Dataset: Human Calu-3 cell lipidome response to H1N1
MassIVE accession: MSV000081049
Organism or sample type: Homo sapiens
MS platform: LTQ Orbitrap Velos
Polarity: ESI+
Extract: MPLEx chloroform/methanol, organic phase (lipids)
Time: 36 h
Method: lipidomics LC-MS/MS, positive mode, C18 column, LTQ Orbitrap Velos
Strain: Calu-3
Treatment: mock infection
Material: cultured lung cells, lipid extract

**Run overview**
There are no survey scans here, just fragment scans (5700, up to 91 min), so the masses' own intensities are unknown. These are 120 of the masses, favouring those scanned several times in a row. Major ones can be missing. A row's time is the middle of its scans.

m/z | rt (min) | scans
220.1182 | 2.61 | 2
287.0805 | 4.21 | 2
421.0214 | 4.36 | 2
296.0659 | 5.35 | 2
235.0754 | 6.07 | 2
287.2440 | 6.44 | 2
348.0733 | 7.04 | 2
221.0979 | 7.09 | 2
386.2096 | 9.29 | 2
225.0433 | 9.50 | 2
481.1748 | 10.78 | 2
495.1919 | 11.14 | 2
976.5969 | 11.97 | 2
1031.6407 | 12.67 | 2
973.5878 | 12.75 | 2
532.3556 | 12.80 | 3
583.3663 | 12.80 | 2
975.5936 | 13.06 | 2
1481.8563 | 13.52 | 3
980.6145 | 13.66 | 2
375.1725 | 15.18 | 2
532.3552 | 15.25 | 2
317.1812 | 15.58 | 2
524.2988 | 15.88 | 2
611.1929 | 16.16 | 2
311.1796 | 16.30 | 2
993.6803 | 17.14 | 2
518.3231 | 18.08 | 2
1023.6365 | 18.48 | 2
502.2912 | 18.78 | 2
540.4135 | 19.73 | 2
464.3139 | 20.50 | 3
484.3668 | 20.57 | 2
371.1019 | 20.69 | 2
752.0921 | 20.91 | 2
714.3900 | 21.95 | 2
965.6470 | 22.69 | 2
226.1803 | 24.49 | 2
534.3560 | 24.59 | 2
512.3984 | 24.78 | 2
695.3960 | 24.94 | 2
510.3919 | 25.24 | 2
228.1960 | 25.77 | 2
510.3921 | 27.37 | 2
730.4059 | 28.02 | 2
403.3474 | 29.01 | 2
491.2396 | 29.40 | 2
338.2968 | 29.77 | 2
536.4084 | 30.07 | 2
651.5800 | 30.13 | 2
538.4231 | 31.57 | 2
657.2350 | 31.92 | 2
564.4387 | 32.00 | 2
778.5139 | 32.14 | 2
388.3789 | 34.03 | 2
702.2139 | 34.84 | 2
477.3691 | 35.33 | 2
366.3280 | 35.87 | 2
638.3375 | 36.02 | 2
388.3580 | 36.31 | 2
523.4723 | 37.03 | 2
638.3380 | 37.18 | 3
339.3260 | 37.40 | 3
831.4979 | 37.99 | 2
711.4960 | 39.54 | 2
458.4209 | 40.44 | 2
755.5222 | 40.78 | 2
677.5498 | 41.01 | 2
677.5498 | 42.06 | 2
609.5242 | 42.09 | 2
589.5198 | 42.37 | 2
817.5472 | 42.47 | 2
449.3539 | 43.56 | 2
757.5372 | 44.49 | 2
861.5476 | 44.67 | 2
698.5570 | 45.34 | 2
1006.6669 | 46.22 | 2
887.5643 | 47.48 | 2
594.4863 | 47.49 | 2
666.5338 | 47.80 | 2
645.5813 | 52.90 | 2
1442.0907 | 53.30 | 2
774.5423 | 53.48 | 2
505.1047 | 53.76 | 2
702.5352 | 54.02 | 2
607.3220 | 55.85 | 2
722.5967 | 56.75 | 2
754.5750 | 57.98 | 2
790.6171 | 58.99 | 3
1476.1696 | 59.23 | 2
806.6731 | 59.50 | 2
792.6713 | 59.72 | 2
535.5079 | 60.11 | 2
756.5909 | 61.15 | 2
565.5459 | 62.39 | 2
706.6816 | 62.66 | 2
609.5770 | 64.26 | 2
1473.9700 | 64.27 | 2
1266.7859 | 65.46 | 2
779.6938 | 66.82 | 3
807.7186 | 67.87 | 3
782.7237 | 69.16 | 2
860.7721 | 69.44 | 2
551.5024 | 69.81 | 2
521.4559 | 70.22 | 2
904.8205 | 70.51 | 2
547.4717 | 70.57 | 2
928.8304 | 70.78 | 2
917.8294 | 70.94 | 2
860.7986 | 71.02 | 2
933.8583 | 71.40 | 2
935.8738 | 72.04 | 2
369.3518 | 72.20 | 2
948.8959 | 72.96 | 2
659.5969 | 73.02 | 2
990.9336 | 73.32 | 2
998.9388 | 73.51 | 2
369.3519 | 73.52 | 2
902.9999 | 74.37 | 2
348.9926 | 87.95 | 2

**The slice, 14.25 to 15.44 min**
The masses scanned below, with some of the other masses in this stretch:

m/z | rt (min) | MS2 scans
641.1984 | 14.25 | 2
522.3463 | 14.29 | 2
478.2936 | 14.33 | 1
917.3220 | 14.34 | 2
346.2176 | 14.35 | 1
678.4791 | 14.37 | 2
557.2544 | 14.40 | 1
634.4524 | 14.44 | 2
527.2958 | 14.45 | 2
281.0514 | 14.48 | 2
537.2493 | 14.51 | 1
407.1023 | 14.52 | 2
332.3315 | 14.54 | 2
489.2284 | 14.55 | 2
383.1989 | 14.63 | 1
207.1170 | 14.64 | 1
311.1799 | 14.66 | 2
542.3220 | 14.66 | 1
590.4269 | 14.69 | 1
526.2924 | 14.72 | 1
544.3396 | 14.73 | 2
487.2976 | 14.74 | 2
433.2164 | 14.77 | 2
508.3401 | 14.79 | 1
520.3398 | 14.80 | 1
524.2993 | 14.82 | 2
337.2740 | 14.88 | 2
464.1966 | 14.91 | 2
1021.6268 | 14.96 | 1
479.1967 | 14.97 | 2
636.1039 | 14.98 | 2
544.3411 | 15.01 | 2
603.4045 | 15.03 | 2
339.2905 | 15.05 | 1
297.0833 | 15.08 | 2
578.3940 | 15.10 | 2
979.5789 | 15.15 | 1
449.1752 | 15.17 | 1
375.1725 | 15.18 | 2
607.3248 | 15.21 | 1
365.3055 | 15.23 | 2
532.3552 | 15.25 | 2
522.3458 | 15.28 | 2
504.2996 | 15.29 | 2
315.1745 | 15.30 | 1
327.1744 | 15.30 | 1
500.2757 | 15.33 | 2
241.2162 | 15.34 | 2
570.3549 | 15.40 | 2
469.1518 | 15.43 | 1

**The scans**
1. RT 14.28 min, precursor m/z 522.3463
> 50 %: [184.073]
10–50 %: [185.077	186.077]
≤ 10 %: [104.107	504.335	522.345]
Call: Ion formula probably C26H51NO7P+. What was isolated is the M+2 isotope of that ion. (p = 0.56)

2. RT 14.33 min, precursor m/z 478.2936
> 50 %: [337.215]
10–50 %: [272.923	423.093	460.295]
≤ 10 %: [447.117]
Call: Ion formula probably C23H45NO7P+. This scan alone may not settle the call. (p = 0.76).
Assigned peaks:
  337.215 C16H34O5P+

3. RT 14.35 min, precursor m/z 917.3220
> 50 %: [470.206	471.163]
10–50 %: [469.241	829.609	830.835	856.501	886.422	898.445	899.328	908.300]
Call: Ion formula probably C34H58N2NaO25+. (p = 0.58).
Possible structures for C34H58N2O25 [M+Na]+ (probability):
  Man2GlcNAcFucGlcNAc, CC(=O)NC1C(OC2C(CO)OC(O)C(NC(C)=O)C2OC2OC(C)C(O)C(O)C2O)OC(CO)C(OC2OC(COC3OC(CO)C(O)C(O)C3O)C(O)C(O)C2O)C1O, p=0.05
  CC(=O)NC1C(OC2C(CO)OC(OC3C(O)C(CO)OC(O)C3NC(C)=O)C(OC3OC(C)C(O)C(O)C3O)C2O)OC(CO)C(OC2OC(CO)C(O)C(O)C2O)C1O, p=0.04
  CC(=O)NC1C(O)OC(CO)C(O)C1OC1OC(CO)C(O)C(OC2OC(CO)C(O)C(OC3OC(CO)C(O)C(O)C3O)C2NC(C)=O)C1OC1OC(C)C(O)C(O)C1O, p=0.03
  CC(=O)NC1C(OC2C(O)C(CO)OC(OC3C(O)C(CO)OC(OC4C(O)C(O)OC(CO)C4O)C3NC(C)=O)C2OC2OC(C)C(O)C(O)C2O)OC(CO)C(O)C1O, p=0.03
  CC(=O)NC1C(OC2C(O)OC(CO)C(O)C2O)OC(COC2OC(CO)C(O)C(OC3OC(C)C(O)C(OC4OC(CO)C(O)C(O)C4NC(C)=O)C3O)C2O)C(O)C1O, p=0.03
  something else, p=0.82

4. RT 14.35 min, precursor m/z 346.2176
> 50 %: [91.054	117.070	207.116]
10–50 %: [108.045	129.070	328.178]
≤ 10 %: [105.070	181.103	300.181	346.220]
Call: Ion formula probably C24H28NO+. (p = 0.60).
Assigned peaks:
  346.220 C24H28NO+ precursor
  207.116 C16H15+
  129.070 C10H9+
  117.070 C9H9+
  108.045 C6H6NO+
  105.070 C8H9+
  91.054 C7H7+

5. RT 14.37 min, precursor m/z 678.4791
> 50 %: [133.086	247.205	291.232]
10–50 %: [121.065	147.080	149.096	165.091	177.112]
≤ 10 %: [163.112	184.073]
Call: [M+NH4]+ of C35H64O11; a weak lead is CCCCCCCCCc1ccc(OCCOCCOCCOCCOCCOCCOCCOCCOCCOCCO)cc1 or something close to it. (p = 0.52). Class: Phenol ethers.
Assigned peaks:
  291.232 C19H31O2+
  247.205 C17H27O+
  177.112 C8H17O4+
  165.091 C10H13O2+
  163.112 C11H15O+
  149.096 C10H13O+
  147.080 C10H11O+
  133.086 C6H13O3+
  121.065 C8H9O+
Possible structures for C35H64O11 [M+NH4]+ (probability):
  CCCCCCCCCc1ccc(OCCOCCOCCOCCOCCOCCOCCOCCOCCOCCO)cc1, p=0.27
  CC(C)CC(C)CC(C)c1ccc(OCCOCCOCCOCCOCCOCCOCCOCCOCCOCCO)cc1, p=0.06
  CCC(C)CCC(CC)c1ccc(OCCOCCOCCOCCOCCOCCOCCOCCOCCOCCO)cc1, p=0.06
  CCCCCCC(C)(C)c1ccc(OCCOCCOCCOCCOCCOCCOCCOCCOCCOCCO)cc1, p=0.04
  CC(C)CCCCCCc1ccc(OCCOCCOCCOCCOCCOCCOCCOCCOCCOCCO)cc1, p=0.03
  something else, p=0.54

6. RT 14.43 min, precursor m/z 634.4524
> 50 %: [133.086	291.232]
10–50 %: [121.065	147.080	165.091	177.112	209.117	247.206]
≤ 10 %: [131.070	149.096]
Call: [M+NH4]+ of C33H60O10: Nonoxynol-9, CCCCCCCCCc1ccc(OCCOCCOCCOCCOCCOCCOCCOCCOCCO)cc1, or an isomer much like it. (p = 1.00). Class: Phenol ethers.
Assigned peaks:
  291.232 C19H31O2+
  247.206 C17H27O+
  209.117 C12H17O3+
  177.112 C8H17O4+
  165.091 C10H13O2+
  149.096 C10H13O+
  147.080 C10H11O+
  133.086 C6H13O3+
  131.070 C6H11O3+
  121.065 C8H9O+
Possible structures for C33H60O10 [M+NH4]+ (probability):
  Nonoxynol-9, CCCCCCCCCc1ccc(OCCOCCOCCOCCOCCOCCOCCOCCOCCO)cc1, p=0.34
  CCC(C)CC(C)(CC)c1ccc(OCCOCCOCCOCCOCCOCCOCCOCCOCCO)cc1, p=0.06
  CCC(C)CCC(CC)c1ccc(OCCOCCOCCOCCOCCOCCOCCOCCOCCO)cc1, p=0.05
  CCCCCCC(C)(C)c1ccc(OCCOCCOCCOCCOCCOCCOCCOCCOCCO)cc1, p=0.04
  something else, p=0.51

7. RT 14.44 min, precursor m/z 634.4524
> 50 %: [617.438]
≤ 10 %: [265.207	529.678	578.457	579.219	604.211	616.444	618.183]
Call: The ion is C33H64NO10+. This scan alone may not settle the call. Some main peaks are unassigned, so the spectrum may be mixed.

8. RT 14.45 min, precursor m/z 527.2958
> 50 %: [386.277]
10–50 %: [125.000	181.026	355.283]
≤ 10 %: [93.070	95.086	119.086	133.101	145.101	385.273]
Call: Ion formula probably C27H45NO7P+. What was isolated is the M+1 isotope of that ion.

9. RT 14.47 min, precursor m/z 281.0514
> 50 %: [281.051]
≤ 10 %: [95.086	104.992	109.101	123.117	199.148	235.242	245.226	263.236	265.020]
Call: No confident formula. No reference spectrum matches.

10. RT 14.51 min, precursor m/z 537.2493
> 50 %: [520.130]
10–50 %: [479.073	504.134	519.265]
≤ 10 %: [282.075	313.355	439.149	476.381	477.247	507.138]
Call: Reads as siloxane background ion. This scan alone may not settle the call. (p = 0.93)

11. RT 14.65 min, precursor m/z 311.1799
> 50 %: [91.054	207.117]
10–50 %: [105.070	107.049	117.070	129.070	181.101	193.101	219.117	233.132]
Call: Ion formula probably C24H23+. (p = 0.50).
Assigned peaks:
  233.132 C18H17+ (loss of C6H6)
  219.117 C17H15+ (loss of C7H8)
  207.117 C16H15+
  193.101 C15H13+
  181.101 C14H13+
  129.070 C10H9+
  117.070 C9H9+
  105.070 C8H9+
  91.054 C7H7+

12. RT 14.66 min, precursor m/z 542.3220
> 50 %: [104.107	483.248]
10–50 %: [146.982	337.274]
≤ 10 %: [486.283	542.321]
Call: Likely formula C26H50NO7P ([M+Na]+, ion C26H50NNaO7P+). (p = 0.97). Class: Glycerophospholipids.
Assigned peaks:
  542.321 C26H50NNaO7P+ precursor
  483.248 C23H41NaO7P+ (loss of C3H9N)
  337.274 C21H37O3+
  146.982 C2H5NaO4P+
  104.107 C5H14NO+

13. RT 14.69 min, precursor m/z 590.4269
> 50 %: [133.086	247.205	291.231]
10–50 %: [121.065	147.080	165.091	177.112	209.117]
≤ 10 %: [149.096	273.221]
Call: [M+NH4]+ of C31H56O9; a weak lead is CCCCCCCCCc1ccc(OCCOCCOCCOCCOCCOCCOCCOCCO)cc1 or something close to it. (p = 0.52). Class: Phenol ethers.
Assigned peaks:
  291.231 C19H31O2+
  273.221 C19H29O+
  247.205 C17H27O+
  209.117 C12H17O3+
  165.091 C10H13O2+
  149.096 C10H13O+
  147.080 C10H11O+
  121.065 C8H9O+
Possible structures for C31H56O9 [M+NH4]+ (probability):
  CCCCCCCCCc1ccc(OCCOCCOCCOCCOCCOCCOCCOCCO)cc1, p=0.40
  CCCCCCC(C)(C)c1ccc(OCCOCCOCCOCCOCCOCCOCCOCCO)cc1, p=0.08
  CCCCC(CCCC)c1ccc(OCCOCCOCCOCCOCCOCCOCCOCCO)cc1, p=0.04
  CCC(C)CCC(CC)c1ccc(OCCOCCOCCOCCOCCOCCOCCOCCO)cc1, p=0.04
  something else, p=0.44

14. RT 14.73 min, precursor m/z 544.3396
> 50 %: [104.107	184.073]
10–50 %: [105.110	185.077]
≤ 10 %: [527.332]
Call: Lipid: LPC 20:4 (C28H50NO7P, [M+H]+).
Assigned peaks:
  184.073 C5H15NO4P+
  104.107 C5H14NO+

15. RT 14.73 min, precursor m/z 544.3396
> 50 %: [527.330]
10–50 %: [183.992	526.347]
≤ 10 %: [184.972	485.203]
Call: The ion is C28H51NO7P+. This scan alone may not settle the call. Some main peaks are unassigned, so the spectrum may be mixed.

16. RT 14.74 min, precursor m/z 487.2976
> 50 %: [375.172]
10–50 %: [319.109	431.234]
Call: Likely formula C29H43O4P ([M+H]+, ion C29H44O4P+). (p = 0.94). Class: Organic phosphoric acids and derivatives.
Assigned peaks:
  431.234 C25H36O4P+ (loss of C4H8)
  375.172 C21H28O4P+
  319.109 C17H20O4P+
Possible structures for C29H43O4P [M+H]+ (probability):
  CC(C)(C)c1cc2c(c(C(C)(C)C)c1)OP(=O)(O)Oc1c(cc(C(C)(C)C)cc1C(C)(C)C)C2, p=0.48
  CC(C)(C)c1ccc2c(C(C)(C)C)c1Cc1c(C(C)(C)C)ccc(c1C(C)(C)C)OP(=O)(O)O2, p=0.04
  COP1(=O)Oc2c(cc(C(C)(C)C)cc2C(C)(C)C)-c2cc(C(C)(C)C)cc(C(C)(C)C)c2O1, p=0.04
  CC(C)(C)c1cc2c(c(C(C)(C)C)c1)Cc1c(cc(C(C)(C)C)cc1C(C)(C)C)OP(=O)(O)O2, p=0.04
  something else, p=0.40

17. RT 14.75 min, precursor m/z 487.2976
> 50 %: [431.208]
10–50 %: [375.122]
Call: The ion is C29H44O4P+. This scan alone may not settle the call. Some main peaks are unassigned, so the spectrum may be mixed.

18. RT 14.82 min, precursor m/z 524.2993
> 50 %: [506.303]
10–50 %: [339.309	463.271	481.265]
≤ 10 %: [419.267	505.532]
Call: The ion is C24H47NO9P+. This scan alone may not settle the call. Some main peaks are unassigned, so the spectrum may be mixed.

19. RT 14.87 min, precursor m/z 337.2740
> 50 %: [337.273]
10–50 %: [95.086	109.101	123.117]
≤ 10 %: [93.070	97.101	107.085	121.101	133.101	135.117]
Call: Probably MG 18:2, C21H38O4, as [M+H-H2O]+. (p = 0.72).
Assigned peaks:
  337.273 C21H37O3+ precursor
  135.117 C10H15+
  133.101 C10H13+
  123.117 C9H15+
  121.101 C9H13+
  109.101 C8H13+
  107.085 C8H11+
  97.101 C7H13+
  95.086 C7H11+
  93.070 C7H9+

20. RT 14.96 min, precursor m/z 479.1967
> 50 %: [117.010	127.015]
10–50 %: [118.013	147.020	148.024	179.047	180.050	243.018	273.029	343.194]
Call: Likely formula C21H36O8P2 ([M+H]+, ion C21H37O8P2+). This scan alone may not settle the call. (p = 0.71).
Assigned peaks:
  273.029 C7H15O7P2+
  243.018 C6H13O6P2+
  179.047 C6H12O4P+
  147.020 C5H8O3P+
  127.015 C2H8O4P+

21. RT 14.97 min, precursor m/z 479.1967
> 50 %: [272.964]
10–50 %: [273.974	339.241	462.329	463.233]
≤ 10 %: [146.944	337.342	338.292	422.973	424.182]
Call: Ion formula probably C21H37O8P2+. This scan alone may not settle the call. Some main peaks are unassigned, so the spectrum may be mixed.

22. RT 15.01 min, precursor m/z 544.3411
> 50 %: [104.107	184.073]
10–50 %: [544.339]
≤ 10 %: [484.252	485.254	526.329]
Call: Fragments are those of a lysophosphatidylcholine. Mass fits LPC 20:4, C28H50NO7P, as [M+H]+. The chain is known only by its carbons and double bonds.
Assigned peaks:
  544.339 C28H51NO7P+ precursor
  526.329 C28H49NO6P+ (loss of H2O)
  184.073 C5H15NO4P+
  104.107 C5H14NO+

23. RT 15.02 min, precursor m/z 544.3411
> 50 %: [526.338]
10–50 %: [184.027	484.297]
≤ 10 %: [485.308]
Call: The ion is C28H51NO7P+. This scan alone may not settle the call.

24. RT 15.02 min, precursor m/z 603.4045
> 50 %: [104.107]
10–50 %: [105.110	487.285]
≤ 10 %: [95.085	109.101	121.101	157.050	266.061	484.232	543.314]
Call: By mass alone: 109.101 C8H13+, 104.107 C5H14NO+, 95.085 C7H11+. No confident formula. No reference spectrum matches.

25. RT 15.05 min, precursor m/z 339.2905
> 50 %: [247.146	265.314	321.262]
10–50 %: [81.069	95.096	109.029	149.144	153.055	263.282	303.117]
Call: By mass alone: 109.029 C6H5O2+. No confident formula. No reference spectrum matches.

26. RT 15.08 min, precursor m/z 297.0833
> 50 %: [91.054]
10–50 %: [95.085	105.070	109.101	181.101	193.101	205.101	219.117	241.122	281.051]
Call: By mass alone: 105.070 C8H9+, 95.085 C7H11+, 91.054 C7H7+. No confident formula. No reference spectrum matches.

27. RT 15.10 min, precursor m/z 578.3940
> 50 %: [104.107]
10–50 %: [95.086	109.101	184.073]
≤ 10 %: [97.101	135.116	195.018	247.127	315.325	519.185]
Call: By mass alone: 109.101 C8H13+, 104.107 C5H14NO+, 97.101 C7H13+, 95.086 C7H11+. No confident formula. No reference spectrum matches.

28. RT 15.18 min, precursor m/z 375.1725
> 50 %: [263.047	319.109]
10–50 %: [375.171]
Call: Precursor loses C4H8 to 319.109. Tentative formulas, best first: C21H28O4P+ 0.66. Top candidate: [M+H]+ of C21H27O4P. If C21H28O4P+: assigned ions: 319.109 C17H20O4P+, 263.047 C13H12O4P+. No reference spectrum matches.

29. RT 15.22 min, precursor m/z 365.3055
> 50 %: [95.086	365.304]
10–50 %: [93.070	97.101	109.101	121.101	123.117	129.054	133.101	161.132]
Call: A weak lead: MG 20:2, C23H42O4, [M+H-H2O]+. (p = 0.82).
Assigned peaks:
  365.304 C23H41O3+ precursor
  161.132 C12H17+
  133.101 C10H13+
  129.054 C6H9O3+
  123.117 C9H15+
  121.101 C9H13+
  109.101 C8H13+
  97.101 C7H13+
  95.086 C7H11+
  93.070 C7H9+

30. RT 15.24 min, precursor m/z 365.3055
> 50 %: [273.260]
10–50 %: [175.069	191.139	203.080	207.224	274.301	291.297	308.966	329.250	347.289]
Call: The ion is C23H41O3+. This scan alone may not settle the call.

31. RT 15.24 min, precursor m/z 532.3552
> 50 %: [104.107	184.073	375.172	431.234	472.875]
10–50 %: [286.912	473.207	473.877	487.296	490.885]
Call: Precursor loses C2H7N to 487.296. By mass alone: 104.107 C5H14NO+. No confident formula. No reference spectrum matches.

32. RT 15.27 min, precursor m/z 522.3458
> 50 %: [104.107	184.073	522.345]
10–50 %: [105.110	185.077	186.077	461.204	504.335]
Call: Precursor loses H2O to 504.335. By mass alone: 104.107 C5H14NO+. No confident formula. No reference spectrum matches.

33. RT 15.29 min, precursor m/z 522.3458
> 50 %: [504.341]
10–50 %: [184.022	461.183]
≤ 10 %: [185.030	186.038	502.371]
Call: Ion formula probably C26H51NO7P+. What was isolated is the M+2 isotope of that ion.

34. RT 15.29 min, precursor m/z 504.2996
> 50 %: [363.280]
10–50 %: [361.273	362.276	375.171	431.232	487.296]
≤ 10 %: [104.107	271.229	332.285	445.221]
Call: Precursor loses C2H8NO4P to 363.280. By mass alone: 104.107 C5H14NO+. No confident formula. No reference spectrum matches.

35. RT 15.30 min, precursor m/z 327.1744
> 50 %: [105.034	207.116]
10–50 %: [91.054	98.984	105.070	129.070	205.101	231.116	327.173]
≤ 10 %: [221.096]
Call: Likely formula C24H22O ([M+H]+, ion C24H23O+). (p = 0.78).
Assigned peaks:
  327.173 C24H23O+ precursor
  231.116 C18H15+ (loss of C6H8O)
  221.096 C16H13O+
  207.116 C16H15+
  205.101 C16H13+
  129.070 C10H9+
  105.070 C8H9+
  105.034 C7H5O+
  91.054 C7H7+

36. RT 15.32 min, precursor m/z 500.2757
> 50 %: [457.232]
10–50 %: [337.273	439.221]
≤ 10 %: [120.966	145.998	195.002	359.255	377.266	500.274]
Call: Lipid LPE 18:2 (C23H44NO7P, [M+Na]+); chains and positions are not fixed. (p = 0.95).
Assigned peaks:
  500.274 C23H44NNaO7P+ precursor
  457.232 C21H39NaO7P+ (loss of C2H5N)
  439.221 C21H37NaO6P+ (loss of C2H7NO)
  337.273 C21H37O3+
  195.002 C3H9NaO6P+

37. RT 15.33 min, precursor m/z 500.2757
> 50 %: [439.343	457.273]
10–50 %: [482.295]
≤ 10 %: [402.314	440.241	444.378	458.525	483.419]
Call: The ion is C23H44NNaO7P+. This scan alone may not settle the call. Some main peaks are unassigned, so the spectrum may be mixed.

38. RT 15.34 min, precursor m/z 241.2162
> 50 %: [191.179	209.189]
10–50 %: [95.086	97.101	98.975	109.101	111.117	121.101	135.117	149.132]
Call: Likely formula C15H28O2 ([M+H]+, ion C15H29O2+). (p = 0.94). Class: Fatty Acyls.
Assigned peaks:
  209.189 C14H25O+ (loss of CH4O)
  191.179 C14H23+
  121.101 C9H13+
  111.117 C8H15+
  109.101 C8H13+
  97.101 C7H13+
  95.086 C7H11+

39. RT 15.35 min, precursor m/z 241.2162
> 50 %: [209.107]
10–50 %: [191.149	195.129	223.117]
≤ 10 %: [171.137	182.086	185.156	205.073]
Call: Ion formula probably C15H29O2+. Some main peaks are unassigned, so the spectrum may be mixed.

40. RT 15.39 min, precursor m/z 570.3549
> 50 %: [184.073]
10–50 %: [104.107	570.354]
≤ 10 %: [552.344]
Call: [M+H]+ of LPC 22:5, C30H52NO7P (rule-based lipid annotation).
Assigned peaks:
  570.354 C30H53NO7P+ precursor
  552.344 C30H51NO6P+ (loss of H2O)
  184.073 C5H15NO4P+
  104.107 C5H14NO+

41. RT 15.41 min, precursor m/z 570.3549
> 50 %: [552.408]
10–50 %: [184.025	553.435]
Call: The ion is C30H53NO7P+. This scan alone may not settle the call. Some main peaks are unassigned, so the spectrum may be mixed.

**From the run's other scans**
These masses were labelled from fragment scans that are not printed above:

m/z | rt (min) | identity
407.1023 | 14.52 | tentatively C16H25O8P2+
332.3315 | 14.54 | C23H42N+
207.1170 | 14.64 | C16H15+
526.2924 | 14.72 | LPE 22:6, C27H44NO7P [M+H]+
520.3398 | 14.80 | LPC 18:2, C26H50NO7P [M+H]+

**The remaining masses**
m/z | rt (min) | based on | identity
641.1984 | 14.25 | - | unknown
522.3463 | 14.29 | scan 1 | perhaps an isotope peak of C26H51NO7P+
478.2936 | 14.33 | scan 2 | tentatively C23H45NO7P+
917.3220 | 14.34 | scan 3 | tentatively C34H58N2NaO25+
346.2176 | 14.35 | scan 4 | tentatively C24H28NO+
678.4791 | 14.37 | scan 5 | tentatively CCCCCCCCCc1ccc(OCCOCCOCCOCCOCCOCCOCCOCCOCCOCCO)cc1 or an isomer, C35H64O11 [M+NH4]+, usually a lab contaminant
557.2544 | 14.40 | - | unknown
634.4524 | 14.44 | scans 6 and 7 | Nonoxynol-9 or an isomer, C33H60O10 [M+NH4]+, usually a lab contaminant
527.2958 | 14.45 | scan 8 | perhaps an isotope peak of C27H45NO7P+
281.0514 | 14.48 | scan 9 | unknown
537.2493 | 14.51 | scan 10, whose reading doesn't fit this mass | unknown
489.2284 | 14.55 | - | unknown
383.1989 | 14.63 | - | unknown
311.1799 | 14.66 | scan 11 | tentatively C24H23+
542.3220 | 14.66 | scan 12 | probably C26H50NO7P [M+Na]+
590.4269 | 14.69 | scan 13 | tentatively CCCCCCCCCc1ccc(OCCOCCOCCOCCOCCOCCOCCOCCO)cc1 or an isomer, C31H56O9 [M+NH4]+, usually a lab contaminant
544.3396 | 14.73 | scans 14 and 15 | LPC 20:4, C28H50NO7P [M+H]+
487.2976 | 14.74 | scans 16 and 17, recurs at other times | probably C29H43O4P [M+H]+ (perhaps background, or a peak's tail)
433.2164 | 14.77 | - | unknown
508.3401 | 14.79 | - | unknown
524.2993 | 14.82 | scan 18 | probably C24H47NO9P+ (the spectrum may be mixed)
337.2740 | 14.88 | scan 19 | likely MG 18:2, C21H38O4 [M+H-H2O]+
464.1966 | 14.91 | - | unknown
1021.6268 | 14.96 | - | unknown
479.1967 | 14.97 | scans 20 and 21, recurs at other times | probably C21H36O8P2 [M+H]+ (perhaps background, or a peak's tail)
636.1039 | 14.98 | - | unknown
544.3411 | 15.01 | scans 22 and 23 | LPC 20:4, C28H50NO7P [M+H]+
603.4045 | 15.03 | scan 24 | unknown
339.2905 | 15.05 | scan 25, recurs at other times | unknown (perhaps background, or a peak's tail)
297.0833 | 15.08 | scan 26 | unknown
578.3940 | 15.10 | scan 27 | unknown
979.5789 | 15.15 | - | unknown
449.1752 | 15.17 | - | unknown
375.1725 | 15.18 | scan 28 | unknown
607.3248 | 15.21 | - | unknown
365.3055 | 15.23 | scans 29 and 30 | tentatively MG 20:2, C23H42O4 [M+H-H2O]+
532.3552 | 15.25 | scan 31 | unknown
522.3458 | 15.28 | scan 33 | perhaps an isotope peak of C26H51NO7P+
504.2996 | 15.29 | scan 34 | unknown
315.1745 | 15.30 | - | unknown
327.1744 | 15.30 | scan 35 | probably C24H22O [M+H]+
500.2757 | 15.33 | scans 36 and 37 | LPE 18:2, C23H44NO7P [M+Na]+
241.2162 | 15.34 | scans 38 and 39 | probably C15H28O2 [M+H]+
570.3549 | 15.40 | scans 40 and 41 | LPC 22:5, C30H52NO7P [M+H]+
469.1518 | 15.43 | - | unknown